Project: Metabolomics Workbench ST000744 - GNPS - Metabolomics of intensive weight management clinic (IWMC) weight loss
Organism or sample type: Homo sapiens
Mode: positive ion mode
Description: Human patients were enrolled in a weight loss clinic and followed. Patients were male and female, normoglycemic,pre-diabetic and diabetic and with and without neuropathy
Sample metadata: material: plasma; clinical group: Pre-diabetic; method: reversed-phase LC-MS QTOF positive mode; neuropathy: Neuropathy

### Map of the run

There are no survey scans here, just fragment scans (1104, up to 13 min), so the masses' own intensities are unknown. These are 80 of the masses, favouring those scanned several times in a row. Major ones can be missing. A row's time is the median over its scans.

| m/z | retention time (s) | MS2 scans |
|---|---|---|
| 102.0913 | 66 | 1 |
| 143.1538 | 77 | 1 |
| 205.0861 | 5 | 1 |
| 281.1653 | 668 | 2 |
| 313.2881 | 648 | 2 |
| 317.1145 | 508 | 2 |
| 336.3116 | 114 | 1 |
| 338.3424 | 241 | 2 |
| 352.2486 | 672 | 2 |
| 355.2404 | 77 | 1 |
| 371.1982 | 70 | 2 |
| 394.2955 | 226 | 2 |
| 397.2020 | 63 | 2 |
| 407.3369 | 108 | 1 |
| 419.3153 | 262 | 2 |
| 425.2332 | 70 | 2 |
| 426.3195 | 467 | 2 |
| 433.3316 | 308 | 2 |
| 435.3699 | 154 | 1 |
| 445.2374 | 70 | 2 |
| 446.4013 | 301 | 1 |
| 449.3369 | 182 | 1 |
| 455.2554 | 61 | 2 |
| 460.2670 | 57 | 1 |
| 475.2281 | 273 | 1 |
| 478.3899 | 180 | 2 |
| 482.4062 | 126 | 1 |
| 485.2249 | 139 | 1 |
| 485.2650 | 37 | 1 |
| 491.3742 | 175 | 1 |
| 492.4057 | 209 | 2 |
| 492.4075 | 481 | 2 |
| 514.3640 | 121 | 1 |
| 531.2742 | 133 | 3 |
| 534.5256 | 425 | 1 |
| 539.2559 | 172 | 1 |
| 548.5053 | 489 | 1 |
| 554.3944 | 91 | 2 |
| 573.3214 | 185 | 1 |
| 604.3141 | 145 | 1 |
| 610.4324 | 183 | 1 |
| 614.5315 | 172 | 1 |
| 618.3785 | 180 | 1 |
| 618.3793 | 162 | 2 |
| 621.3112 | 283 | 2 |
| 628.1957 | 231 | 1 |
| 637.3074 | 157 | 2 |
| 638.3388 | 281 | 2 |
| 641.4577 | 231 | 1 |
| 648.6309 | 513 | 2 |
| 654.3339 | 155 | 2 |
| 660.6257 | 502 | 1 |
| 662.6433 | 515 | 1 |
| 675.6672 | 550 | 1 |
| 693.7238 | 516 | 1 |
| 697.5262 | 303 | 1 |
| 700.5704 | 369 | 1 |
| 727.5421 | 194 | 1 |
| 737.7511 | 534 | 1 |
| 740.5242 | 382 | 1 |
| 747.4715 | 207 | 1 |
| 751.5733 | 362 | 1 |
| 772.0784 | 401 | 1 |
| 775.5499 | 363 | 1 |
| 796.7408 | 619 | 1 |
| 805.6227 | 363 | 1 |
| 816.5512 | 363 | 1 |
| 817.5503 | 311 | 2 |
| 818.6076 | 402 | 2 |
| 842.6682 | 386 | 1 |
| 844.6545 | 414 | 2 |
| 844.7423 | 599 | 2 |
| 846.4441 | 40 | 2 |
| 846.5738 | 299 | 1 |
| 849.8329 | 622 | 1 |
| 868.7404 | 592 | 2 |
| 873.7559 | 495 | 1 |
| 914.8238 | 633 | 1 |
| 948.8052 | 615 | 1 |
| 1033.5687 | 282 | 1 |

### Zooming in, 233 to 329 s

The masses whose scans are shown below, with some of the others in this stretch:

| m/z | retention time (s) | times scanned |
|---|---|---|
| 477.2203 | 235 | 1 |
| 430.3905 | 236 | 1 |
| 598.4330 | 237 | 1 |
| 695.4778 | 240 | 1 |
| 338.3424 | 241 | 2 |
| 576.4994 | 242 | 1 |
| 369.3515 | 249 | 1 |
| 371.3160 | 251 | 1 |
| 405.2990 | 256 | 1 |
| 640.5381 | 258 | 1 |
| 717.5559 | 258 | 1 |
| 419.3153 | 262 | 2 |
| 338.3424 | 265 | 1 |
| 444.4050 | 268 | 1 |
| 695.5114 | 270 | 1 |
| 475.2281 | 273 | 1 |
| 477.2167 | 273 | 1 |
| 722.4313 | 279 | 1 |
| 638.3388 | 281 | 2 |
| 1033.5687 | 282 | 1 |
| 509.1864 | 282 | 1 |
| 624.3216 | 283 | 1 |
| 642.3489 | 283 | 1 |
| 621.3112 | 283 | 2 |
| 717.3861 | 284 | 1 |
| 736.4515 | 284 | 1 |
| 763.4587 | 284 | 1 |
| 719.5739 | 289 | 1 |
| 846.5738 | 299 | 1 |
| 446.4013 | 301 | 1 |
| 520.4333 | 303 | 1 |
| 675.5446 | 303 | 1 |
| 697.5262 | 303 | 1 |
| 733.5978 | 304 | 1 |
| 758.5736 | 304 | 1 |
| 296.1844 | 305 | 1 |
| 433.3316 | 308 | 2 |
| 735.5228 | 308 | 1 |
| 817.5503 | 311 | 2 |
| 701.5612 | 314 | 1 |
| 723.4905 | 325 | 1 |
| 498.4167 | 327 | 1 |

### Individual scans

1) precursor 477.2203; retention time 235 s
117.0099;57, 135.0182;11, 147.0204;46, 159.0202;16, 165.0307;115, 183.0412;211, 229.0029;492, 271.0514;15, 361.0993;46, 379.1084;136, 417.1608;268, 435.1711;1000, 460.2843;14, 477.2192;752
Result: Best ion formula, uncertain: C22H39O7P2+. Class: Benzene and substituted derivatives.
Assigned peaks:
  477.2192 = C22H39O7P2+ precursor
  435.1711 = C19H33O7P2+
  417.1608 = C19H31O6P2+
  379.1084 = C15H25O7P2+
  229.0029 = C5H11O6P2+
  165.0307 = C5H10O4P+
  147.0204 = C5H8O3P+

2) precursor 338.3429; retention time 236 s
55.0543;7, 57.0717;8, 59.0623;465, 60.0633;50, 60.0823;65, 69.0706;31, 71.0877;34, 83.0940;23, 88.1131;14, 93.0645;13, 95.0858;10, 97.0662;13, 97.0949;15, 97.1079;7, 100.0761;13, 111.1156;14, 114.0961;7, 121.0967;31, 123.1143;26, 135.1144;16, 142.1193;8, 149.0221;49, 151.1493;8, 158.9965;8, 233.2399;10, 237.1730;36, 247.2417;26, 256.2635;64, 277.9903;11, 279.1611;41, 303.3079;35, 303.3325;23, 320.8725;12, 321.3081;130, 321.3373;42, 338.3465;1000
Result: By mass alone: 121.0967 C4H13N2O2+, 69.0706 C5H9+.

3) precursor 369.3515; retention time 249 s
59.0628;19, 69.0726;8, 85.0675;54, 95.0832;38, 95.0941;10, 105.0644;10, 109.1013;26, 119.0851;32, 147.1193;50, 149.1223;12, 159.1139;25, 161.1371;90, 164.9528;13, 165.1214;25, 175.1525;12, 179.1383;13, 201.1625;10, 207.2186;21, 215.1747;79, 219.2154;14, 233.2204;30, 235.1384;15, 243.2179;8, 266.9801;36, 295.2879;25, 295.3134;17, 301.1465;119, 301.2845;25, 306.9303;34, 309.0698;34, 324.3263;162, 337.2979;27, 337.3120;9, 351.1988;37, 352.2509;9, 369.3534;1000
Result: By mass alone: 119.0851 C9H11+, 109.1013 C8H13+.

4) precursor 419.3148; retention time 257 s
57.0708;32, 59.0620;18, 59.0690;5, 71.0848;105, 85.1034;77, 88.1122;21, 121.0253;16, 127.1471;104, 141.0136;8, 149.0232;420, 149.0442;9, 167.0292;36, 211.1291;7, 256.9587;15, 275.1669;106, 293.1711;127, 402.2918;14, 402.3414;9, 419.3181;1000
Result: By mass alone: 127.1471 C9H19+, 71.0848 C5H11+, 57.0708 C4H9+. Ranked ion formulas (unconfirmed): C24H44NaO4+, score 0.15.

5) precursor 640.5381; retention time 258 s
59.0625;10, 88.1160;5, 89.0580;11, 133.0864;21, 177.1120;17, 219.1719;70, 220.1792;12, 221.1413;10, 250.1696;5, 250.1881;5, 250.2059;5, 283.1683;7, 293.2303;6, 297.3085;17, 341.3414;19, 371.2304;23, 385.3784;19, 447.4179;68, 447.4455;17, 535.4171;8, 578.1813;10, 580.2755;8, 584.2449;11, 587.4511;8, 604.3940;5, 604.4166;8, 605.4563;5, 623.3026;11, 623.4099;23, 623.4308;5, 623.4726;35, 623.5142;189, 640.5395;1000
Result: Best ion formula, uncertain: C34H74NO9+. This spectrum alone may not be enough to confirm it.

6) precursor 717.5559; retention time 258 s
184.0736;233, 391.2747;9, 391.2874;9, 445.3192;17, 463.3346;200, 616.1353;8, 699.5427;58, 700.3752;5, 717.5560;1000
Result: Precursor loses H2O to 699.5427. Ranked ion formulas (unconfirmed): C39H78N2O7P+, score 0.68. The first would be C39H77N2O7P as [M+H]+. Under C39H78N2O7P+: assigned ions: 699.5427 C39H76N2O6P+, 445.3192 C23H46N2O4P+, 184.0736 C5H15NO4P+.

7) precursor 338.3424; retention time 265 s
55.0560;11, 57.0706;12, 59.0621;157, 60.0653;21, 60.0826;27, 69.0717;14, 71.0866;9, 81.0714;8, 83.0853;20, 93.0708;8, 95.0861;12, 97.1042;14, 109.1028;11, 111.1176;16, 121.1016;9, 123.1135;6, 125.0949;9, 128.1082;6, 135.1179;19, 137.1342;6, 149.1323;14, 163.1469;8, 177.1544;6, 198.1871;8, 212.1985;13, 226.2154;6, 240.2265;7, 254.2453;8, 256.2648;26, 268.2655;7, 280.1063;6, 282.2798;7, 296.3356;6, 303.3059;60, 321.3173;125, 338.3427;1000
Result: Ion formula C22H44NO+; adduct and structure open.

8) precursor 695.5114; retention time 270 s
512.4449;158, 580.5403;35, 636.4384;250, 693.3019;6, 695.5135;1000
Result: Lipid SM 32:2;O2 (C37H73N2O6P, [M+Na]+); chains and positions are not fixed.
Assigned peaks:
  695.5135 = C37H73N2NaO6P+ precursor
  636.4384 = C34H64NNaO6P+

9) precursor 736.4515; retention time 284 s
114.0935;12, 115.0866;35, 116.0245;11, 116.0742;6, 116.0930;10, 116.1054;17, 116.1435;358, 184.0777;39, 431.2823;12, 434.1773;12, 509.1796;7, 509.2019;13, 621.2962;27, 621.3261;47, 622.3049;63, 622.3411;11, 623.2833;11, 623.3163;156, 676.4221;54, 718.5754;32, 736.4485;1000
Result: By mass alone: 116.1435 C7H18N+, 115.0866 C5H11N2O+.

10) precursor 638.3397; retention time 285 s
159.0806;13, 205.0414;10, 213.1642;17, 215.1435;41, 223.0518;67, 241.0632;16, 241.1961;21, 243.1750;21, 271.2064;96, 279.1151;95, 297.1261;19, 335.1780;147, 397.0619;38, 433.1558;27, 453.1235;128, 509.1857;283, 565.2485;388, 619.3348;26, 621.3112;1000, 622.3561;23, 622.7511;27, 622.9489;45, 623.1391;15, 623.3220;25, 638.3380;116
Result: Best ion formula, uncertain: C33H54NO7P2+.
Assigned peaks:
  638.3380 = C33H54NO7P2+ precursor
  621.3112 = C33H51O7P2+
  565.2485 = C29H43O7P2+
  509.1857 = C25H35O7P2+
  453.1235 = C21H27O7P2+
  271.2064 = C19H27O+
  223.0518 = C11H12O3P+
  215.1435 = C15H19O+
Candidates for C33H50O7P2 [M+NH4]+, with the chance of each:
  CC(C)(C)c1ccc(OP2OCC3(CO2)COP(=O)(Oc2ccc(C(C)(C)C)cc2C(C)(C)C)OC3)c(C(C)(C)C)c1: 39%
  other: 61%

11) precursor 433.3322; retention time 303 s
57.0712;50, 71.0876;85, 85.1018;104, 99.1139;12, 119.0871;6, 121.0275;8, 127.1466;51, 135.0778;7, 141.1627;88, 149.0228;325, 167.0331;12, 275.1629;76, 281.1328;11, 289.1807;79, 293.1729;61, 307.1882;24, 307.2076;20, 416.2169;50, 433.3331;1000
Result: Ion C27H45O4+, likely [M+H]+ of C27H44O4; structure open. Class: Benzene and substituted derivatives.
Assigned peaks:
  433.3331 = C27H45O4+ precursor
  307.1882 = C18H27O4+
  293.1729 = C17H25O4+
  289.1807 = C18H25O3+
  275.1629 = C17H23O3+
  149.0228 = C8H5O3+
  141.1627 = C10H21+
  85.1018 = C6H13+

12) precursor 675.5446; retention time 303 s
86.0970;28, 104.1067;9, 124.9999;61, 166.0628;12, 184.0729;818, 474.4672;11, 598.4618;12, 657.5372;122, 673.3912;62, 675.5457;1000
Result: SM 32:1;O2, C37H75N2O6P, [M+H]+; sphingomyelin by its class-specific fragments.
Assigned peaks:
  675.5457 = C37H76N2O6P+ precursor
  184.0729 = C5H15NO4P+
  124.9999 = C2H6O4P+

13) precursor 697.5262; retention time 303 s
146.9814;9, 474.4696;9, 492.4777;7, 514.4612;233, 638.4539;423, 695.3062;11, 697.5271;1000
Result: Elutes with scan 12, and together they fit one molecule, C37H75N2O6P, as [M+H]+ there and [M+Na]+ here. Lipid SM 32:1;O2 (C37H75N2O6P, [M+Na]+); chains and positions are not fixed.
Assigned peaks:
  697.5271 = C37H75N2NaO6P+ precursor
  638.4539 = C34H66NNaO6P+

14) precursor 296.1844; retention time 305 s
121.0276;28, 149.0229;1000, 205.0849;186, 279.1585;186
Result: Likely Dibutyl phthalate, CCCCOC(=O)c1ccccc1C(=O)OCCCC or a close isomer (C16H22O4, [M+NH4]+). Class: Benzene and substituted derivatives.
Assigned peaks:
  279.1585 = C16H23O4+
  149.0229 = C8H5O3+
Candidates for C16H22O4 [M+NH4]+, with the chance of each:
  Dibutyl phthalate, CCCCOC(=O)c1ccccc1C(=O)OCCCC: 45%
  Diisobutyl phthalate, CC(C)COC(=O)c1ccccc1C(=O)OCC(C)C: 3%
  other: 52%

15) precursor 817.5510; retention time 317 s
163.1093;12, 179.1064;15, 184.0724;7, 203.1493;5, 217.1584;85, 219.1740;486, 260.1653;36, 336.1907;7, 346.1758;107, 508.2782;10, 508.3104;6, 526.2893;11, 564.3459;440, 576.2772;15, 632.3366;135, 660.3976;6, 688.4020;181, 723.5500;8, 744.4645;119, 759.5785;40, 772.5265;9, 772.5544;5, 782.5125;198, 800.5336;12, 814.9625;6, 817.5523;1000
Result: Ion C48H73N4O7+, likely [M+NH4]+ of C48H69N3O7; structure open. Class: Benzene and substituted derivatives.
Assigned peaks:
  817.5523 = C48H73N4O7+ precursor
  782.5125 = C48H68N3O6+
  564.3459 = C33H46N3O5+
  346.1758 = C18H24N3O4+
  260.1653 = C16H22NO2+
  219.1740 = C15H23O+
  217.1584 = C15H21O+
Candidates for C48H69N3O7 [M+NH4]+, with the chance of each:
  CC(C)(C)c1cc(Cn2c(=O)n(Cc3cc(C(C)(C)C)c(O)c(C(C)(C)C)c3)c(=O)n(C(O)c3cc(C(C)(C)C)c(O)c(C(C)(C)C)c3)c2=O)cc(C(C)(C)C)c1O (in silico): 12%
  CC(C)(C)c1cc(Cn2c(=O)n(Cc3cc(C(C)(C)C)c(O)c(C(C)(C)C)c3)c(=O)n(Cc3cc(C(C)(C)C)c(O)c(C(C)(C)CO)c3)c2=O)cc(C(C)(C)C)c1O (in silico): 4%
  other: 84%

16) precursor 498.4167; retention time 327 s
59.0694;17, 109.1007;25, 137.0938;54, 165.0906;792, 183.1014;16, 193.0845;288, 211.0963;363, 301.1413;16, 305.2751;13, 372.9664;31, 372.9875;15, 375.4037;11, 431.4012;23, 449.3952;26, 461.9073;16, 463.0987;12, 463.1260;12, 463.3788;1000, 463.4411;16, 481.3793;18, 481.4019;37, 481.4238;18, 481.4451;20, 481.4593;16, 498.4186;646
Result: Precursor loses H2O + NH3 to 463.3788. Ranked ion formulas (unconfirmed): C29H56NO5+, score 0.82. Under C29H56NO5+: fragments: 463.3788 C29H51O4+, 211.0963 C11H15O4+, 193.0845 C11H13O3+, 165.0906 C10H13O2+.

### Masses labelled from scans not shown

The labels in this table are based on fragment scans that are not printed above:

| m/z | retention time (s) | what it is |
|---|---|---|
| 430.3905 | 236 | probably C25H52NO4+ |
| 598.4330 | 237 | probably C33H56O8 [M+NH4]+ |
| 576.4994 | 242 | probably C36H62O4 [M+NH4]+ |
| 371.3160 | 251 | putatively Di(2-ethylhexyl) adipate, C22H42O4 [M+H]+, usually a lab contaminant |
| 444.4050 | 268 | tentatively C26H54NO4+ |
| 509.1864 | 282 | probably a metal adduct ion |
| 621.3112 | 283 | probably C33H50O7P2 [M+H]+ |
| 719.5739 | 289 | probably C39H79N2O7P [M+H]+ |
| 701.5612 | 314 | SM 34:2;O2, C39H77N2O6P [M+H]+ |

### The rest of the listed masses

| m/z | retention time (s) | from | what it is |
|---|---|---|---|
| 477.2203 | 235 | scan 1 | tentatively C22H39O7P2+ |
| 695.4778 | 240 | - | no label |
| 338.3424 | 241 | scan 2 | no label |
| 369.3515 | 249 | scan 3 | no label |
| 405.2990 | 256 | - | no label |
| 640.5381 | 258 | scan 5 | tentatively C34H74NO9+ |
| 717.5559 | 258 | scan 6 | no label |
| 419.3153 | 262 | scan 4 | no label |
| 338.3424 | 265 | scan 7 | probably C22H44NO+ |
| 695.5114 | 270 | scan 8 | SM 32:2;O2, C37H73N2O6P [M+Na]+ |
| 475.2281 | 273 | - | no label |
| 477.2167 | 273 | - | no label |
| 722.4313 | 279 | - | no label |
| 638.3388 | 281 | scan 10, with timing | probably [M+NH4]+ of the molecule that gives 621.3112 (C33H50O7P2) |
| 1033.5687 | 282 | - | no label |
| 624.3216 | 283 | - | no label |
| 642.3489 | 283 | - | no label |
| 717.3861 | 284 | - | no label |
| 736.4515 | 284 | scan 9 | no label |
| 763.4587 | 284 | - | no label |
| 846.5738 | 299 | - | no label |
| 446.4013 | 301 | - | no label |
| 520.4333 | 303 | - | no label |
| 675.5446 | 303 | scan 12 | SM 32:1;O2, C37H75N2O6P [M+H]+ |
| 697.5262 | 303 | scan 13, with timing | probably [M+Na]+ of the molecule that gives 675.5446 (SM 32:1;O2) |
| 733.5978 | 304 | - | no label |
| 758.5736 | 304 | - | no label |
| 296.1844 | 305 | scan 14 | likely Dibutyl phthalate or an isomer, C16H22O4 [M+NH4]+, usually a lab contaminant |
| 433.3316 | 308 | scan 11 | probably C27H44O4 [M+H]+ |
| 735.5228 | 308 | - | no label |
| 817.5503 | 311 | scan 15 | probably C48H69N3O7 [M+NH4]+ |
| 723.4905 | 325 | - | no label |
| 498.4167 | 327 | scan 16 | no label |

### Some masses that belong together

- At 283 s, 2 masses probably come from one molecule, C33H50O7P2: 621.3112 [M+H]+ and 638.3388 [M+NH4]+.
- At 303 s, 2 masses probably come from one molecule, SM 32:1;O2 (C37H75N2O6P): 675.5446 [M+H]+ and 697.5262 [M+Na]+.